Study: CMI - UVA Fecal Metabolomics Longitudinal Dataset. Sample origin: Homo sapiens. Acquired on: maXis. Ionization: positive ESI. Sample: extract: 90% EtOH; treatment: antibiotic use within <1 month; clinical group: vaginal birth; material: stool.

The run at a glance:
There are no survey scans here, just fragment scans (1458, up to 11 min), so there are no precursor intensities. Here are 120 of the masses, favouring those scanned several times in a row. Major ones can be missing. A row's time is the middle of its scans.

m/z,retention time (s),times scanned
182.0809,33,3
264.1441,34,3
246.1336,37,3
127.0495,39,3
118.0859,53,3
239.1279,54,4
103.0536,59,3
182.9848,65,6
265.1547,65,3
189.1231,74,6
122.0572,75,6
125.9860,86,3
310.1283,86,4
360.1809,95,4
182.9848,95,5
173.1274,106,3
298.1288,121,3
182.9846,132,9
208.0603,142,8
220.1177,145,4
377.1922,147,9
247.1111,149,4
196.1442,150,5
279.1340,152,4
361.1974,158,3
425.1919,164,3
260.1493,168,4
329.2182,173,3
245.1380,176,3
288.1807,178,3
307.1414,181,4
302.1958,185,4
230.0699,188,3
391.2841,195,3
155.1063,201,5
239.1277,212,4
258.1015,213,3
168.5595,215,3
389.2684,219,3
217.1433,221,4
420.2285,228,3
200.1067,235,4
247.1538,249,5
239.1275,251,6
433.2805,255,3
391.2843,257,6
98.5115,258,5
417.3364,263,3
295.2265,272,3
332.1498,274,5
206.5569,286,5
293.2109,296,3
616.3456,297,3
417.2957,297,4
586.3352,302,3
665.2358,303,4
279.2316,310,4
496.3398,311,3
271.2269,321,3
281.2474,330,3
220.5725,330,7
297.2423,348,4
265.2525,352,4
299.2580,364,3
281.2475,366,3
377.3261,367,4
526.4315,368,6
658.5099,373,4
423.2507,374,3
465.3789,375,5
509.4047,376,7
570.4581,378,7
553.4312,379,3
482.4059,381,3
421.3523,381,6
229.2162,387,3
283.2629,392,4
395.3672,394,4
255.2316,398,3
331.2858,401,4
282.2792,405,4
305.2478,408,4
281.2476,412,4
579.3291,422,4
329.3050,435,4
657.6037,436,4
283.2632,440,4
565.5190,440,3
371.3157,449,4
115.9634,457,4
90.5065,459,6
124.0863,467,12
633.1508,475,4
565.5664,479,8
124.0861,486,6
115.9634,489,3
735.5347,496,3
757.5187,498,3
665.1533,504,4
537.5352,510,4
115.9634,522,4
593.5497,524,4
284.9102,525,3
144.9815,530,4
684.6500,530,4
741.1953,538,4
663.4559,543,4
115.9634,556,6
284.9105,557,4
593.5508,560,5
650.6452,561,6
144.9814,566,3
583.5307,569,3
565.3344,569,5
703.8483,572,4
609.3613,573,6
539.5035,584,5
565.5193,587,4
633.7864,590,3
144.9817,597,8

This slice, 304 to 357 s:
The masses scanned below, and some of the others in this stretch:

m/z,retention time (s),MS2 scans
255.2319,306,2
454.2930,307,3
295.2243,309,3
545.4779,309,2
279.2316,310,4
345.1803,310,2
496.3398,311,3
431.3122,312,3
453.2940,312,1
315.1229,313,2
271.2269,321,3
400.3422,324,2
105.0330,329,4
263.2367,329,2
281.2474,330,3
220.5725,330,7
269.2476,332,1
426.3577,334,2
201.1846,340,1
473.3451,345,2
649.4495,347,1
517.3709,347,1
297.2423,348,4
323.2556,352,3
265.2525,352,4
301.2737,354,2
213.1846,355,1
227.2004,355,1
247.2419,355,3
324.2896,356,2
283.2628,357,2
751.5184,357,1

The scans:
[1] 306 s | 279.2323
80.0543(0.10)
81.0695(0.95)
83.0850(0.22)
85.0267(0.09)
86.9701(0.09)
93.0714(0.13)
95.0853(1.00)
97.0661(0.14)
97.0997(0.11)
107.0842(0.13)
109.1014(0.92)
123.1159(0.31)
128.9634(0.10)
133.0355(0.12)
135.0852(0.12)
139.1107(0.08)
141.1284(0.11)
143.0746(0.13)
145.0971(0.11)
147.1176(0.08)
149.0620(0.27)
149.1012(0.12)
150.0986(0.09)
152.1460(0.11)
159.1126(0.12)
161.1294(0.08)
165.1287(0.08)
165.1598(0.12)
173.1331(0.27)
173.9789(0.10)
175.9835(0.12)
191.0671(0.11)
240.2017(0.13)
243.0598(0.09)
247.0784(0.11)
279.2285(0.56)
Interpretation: Small ions: 139.1107 C9H15O+, 123.1159 C9H15+, 95.0853 C7H11+, 83.0850 C6H11+, 81.0695 C6H9+.

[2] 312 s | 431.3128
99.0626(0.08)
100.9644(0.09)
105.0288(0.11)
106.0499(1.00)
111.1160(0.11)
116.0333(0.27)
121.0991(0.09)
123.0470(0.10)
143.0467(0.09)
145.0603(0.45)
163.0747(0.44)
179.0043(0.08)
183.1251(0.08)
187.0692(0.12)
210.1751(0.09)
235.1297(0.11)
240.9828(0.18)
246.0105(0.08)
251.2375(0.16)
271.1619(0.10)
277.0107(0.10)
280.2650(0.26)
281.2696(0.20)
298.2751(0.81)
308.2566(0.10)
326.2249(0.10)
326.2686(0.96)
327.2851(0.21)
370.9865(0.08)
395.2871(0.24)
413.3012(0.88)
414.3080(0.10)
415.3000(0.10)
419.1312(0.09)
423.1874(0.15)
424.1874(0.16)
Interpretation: Likely formula C22H42N2O6 ([M+H]+, ion C22H43N2O6+).

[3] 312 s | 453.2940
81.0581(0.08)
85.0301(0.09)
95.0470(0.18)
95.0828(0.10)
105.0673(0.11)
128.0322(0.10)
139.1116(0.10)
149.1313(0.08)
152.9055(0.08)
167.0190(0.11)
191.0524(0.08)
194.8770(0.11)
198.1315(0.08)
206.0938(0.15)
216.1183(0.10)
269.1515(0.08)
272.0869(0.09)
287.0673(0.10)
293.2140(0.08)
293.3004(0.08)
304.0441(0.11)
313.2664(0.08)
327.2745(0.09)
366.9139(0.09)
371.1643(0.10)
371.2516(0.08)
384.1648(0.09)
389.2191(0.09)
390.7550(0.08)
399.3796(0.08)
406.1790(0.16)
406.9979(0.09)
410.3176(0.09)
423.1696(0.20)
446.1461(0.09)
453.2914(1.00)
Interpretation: Elutes with scan 2, and together they fit one molecule, C22H42N2O6, as [M+H]+ there and [M+Na]+ here. That would make the ion C22H42N2NaO6+.

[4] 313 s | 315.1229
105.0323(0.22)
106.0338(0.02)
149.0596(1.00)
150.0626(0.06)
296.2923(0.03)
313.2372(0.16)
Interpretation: [M+H]+ of C18H18O5, probably Diethylene glycol dibenzoate, O=C(OCCOCCOC(=O)c1ccccc1)c1ccccc1. A better scan would help confirm this. Confidence 0.80.
Assigned peaks: 149.0596 C9H9O2+ (piece *CCOC(=O)c1ccccc1); 105.0323 C7H5O+ benzoyl
Ranked candidates for C18H18O5 [M+H]+: Diethylene glycol dibenzoate, O=C(OCCOCCOC(=O)c1ccccc1)c1ccccc1 (0.80); none of these (0.20)

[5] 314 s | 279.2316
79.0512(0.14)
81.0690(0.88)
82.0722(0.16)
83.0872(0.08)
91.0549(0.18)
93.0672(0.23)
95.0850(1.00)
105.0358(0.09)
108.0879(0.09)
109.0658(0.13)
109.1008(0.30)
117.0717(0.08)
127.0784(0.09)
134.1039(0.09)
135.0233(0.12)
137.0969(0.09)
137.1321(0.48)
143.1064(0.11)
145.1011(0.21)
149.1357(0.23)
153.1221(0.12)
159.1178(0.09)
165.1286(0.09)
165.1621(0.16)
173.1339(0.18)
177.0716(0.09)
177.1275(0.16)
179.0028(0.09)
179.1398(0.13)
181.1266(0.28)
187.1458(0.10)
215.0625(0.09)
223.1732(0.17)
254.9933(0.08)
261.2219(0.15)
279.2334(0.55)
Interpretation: Small ions: 143.1064 C8H15O2+, 137.1321 C10H17+, 109.1008 C8H13+, 95.0850 C7H11+.

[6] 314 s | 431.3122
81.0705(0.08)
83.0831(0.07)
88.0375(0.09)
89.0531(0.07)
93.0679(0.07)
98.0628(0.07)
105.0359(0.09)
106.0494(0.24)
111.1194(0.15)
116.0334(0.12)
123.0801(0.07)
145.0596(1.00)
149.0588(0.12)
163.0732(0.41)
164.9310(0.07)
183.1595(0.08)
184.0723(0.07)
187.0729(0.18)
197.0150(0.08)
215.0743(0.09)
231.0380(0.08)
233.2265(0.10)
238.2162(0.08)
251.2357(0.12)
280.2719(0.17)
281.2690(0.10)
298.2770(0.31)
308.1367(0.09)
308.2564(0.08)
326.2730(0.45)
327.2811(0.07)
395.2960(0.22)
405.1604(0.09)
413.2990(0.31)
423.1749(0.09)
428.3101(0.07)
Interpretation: Composition C22H43N2O6+; not identified further. A better scan would help confirm this.

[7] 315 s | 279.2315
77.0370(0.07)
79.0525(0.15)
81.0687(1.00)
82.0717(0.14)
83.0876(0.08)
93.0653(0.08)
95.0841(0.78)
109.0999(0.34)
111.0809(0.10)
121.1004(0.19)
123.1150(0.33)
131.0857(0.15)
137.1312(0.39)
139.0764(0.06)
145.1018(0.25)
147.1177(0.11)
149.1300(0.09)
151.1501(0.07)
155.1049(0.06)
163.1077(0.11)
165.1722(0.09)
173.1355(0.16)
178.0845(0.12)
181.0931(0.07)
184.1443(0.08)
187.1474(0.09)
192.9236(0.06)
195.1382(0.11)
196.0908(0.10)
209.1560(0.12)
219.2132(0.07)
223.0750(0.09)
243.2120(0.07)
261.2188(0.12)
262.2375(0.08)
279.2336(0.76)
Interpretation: Losses from the precursor: H2O to 261.2188. Small ions: 121.1004 C9H13+.

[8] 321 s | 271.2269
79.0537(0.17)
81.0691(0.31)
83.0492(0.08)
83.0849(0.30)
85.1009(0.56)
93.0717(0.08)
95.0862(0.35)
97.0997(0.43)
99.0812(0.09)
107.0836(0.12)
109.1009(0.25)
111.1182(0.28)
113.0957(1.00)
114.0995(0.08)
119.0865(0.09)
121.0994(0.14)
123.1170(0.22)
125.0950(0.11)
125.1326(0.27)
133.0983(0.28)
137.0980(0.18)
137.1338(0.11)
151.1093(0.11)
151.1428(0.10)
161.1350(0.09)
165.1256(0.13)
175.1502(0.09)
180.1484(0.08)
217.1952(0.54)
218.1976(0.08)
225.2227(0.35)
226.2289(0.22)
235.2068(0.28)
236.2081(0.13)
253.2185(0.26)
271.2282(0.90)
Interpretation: Losses from the precursor: 3 H2O to 217.1952. Small ions: 113.0957 C7H13O+, 109.1009 C8H13+, 85.1009 C6H13+, 83.0849 C6H11+, 83.0492 C5H7O+, 81.0691 C6H9+.

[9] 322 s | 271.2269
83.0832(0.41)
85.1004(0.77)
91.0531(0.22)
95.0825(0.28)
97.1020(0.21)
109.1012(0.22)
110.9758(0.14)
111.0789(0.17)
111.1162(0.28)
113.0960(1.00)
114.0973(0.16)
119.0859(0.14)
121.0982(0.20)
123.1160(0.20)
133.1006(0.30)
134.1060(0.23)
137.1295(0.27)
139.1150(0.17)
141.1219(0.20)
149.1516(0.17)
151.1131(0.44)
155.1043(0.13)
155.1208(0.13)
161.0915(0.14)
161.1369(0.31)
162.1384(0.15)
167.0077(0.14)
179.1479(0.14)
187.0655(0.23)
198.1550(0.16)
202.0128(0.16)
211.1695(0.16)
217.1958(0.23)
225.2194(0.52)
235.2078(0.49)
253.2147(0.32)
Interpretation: Losses from the precursor: H2O to 253.2147, CH2O2 to 225.2194. Small ions: 123.1160 C9H15+, 113.0960 C7H13O+, 111.1162 C8H15+, 85.1004 C6H13+.

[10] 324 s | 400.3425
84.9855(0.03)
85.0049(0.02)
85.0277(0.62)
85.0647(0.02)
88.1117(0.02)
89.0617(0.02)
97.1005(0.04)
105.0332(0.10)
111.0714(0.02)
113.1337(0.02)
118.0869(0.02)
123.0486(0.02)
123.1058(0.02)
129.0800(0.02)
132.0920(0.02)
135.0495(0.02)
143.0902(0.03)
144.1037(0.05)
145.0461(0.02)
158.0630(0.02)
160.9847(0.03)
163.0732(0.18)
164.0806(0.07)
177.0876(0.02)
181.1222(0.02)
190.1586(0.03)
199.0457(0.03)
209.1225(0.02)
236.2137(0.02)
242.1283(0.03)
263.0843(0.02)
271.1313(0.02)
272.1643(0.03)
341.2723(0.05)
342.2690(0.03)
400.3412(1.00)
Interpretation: Composition C23H46NO4+; not identified further. A better scan would help confirm this. Confidence 0.97.
Assigned peaks: 400.3412 C23H46NO4+ precursor; 190.1586 C13H20N+; 105.0332 C7H5O+; 97.1005 C7H13+; 85.0277 C4H5O2+

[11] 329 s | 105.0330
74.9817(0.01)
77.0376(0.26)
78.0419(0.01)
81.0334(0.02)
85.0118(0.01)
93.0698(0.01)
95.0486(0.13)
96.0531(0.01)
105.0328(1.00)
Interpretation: Losses from the precursor: CO to 77.0376. Small ions: 81.0334 C5H5O+.

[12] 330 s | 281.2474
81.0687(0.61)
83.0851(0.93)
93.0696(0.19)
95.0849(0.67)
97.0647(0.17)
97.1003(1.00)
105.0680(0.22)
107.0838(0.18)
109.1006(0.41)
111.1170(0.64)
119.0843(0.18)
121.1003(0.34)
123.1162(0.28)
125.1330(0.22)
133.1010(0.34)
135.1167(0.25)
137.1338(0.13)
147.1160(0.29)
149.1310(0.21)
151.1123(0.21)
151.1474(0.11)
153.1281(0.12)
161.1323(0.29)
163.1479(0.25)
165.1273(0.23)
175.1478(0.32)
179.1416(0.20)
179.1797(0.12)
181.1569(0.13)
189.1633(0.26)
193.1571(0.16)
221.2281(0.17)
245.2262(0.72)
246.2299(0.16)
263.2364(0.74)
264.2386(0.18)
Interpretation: Likely formula C18H32O2 ([M+H]+, ion C18H33O2+). Confidence 0.83. Likely class: Fatty Acyls.
Assigned peaks: 263.2364 C18H31O+; 245.2262 C18H29+; 193.1571 C13H21O+; 181.1569 C12H21O+; 179.1416 C12H19O+; 165.1273 C11H17O+; 163.1479 C12H19+; 151.1474 C11H19+; 149.1310 C11H17+; 147.1160 C11H15+; 135.1167 C10H15+; 133.1010 C10H13+; 123.1162 C9H15+; 121.1003 C9H13+; 119.0843 C9H11+; 111.1170 C8H15+; 109.1006 C8H13+; 97.1003 C7H13+; 97.0647 C6H9O+; 95.0849 C7H11+; 93.0696 C7H9+; 83.0851 C6H11+; 81.0687 C6H9+

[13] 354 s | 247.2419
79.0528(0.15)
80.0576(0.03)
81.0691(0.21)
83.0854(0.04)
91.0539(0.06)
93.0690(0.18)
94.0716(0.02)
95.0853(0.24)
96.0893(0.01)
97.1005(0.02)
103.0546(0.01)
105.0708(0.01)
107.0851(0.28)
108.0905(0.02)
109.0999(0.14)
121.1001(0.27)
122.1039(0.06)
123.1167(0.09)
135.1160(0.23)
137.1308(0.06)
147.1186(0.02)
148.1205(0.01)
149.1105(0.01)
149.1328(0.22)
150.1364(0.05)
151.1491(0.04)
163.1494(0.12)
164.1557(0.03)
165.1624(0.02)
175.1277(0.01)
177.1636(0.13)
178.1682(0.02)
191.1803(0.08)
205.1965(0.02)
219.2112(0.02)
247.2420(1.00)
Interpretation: Composition C18H31+; not identified further. Confidence 1.00.
Assigned peaks: 247.2420 C18H31+ precursor; 177.1636 C13H21+; 165.1624 C12H21+; 135.1160 C10H15+; 123.1167 C9H15+; 121.1001 C9H13+; 109.0999 C8H13+; 107.0851 C8H11+; 97.1005 C7H13+; 95.0853 C7H11+; 93.0690 C7H9+; 91.0539 C7H7+; 83.0854 C6H11+; 81.0691 C6H9+

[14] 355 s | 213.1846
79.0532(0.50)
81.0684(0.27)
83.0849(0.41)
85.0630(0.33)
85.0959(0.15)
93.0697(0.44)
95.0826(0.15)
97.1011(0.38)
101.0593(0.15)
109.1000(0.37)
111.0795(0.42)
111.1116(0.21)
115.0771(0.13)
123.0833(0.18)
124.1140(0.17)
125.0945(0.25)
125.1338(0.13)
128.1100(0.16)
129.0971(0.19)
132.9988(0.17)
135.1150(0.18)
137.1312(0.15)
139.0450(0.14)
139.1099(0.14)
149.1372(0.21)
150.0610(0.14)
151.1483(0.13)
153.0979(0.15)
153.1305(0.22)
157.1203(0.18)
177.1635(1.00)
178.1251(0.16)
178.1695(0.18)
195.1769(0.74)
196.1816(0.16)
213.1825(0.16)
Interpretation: Composition C13H25O2+; not identified further.

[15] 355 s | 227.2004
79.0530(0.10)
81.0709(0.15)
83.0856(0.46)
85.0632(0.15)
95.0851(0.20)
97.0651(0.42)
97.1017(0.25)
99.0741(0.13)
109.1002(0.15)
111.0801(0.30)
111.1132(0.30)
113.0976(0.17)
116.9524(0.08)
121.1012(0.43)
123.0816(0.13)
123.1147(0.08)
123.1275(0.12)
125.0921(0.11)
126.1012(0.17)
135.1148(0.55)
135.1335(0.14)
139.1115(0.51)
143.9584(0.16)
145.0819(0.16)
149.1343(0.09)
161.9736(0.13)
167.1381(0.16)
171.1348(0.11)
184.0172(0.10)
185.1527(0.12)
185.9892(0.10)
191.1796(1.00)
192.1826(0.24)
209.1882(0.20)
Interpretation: Likely formula C14H26O2 ([M+H]+, ion C14H27O2+).

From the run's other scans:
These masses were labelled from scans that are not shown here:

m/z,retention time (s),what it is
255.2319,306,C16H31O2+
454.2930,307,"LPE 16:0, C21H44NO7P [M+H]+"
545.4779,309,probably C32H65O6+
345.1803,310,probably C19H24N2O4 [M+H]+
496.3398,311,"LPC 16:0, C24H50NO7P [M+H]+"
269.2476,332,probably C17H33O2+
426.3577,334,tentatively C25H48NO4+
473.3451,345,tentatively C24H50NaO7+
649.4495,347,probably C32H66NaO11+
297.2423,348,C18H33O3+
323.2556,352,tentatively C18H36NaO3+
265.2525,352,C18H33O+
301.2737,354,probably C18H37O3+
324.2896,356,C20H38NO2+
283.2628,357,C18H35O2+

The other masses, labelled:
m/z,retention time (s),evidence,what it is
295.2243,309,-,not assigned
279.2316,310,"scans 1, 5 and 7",not assigned
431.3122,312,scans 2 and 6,probably C22H42N2O6 [M+H]+
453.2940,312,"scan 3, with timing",probably [M+Na]+ of the molecule that gives 431.3122 (C22H42N2O6)
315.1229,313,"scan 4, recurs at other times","likely Diethylene glycol dibenzoate, C18H18O5 [M+H]+, usually a lab contaminant (perhaps background, or a peak's tail)"
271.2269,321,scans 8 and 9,not assigned
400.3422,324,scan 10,probably C23H46NO4+
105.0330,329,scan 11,not assigned
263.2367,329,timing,probably [M+H-H2O]+ of the molecule that gives 281.2474 (C18H32O2)
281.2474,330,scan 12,probably C18H32O2 [M+H]+
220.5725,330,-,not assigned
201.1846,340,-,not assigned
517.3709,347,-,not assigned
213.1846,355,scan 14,probably C13H25O2+
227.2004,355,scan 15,probably C14H26O2 [M+H]+
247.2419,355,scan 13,C18H31+
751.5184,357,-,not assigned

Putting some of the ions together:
- At 312 s, 2 masses probably come from one molecule, C22H42N2O6: 431.3122 [M+H]+ and 453.2940 [M+Na]+.
- At 330 s, 2 masses probably come from one molecule, C18H32O2: 281.2474 [M+H]+ and 263.2367 [M+H-H2O]+.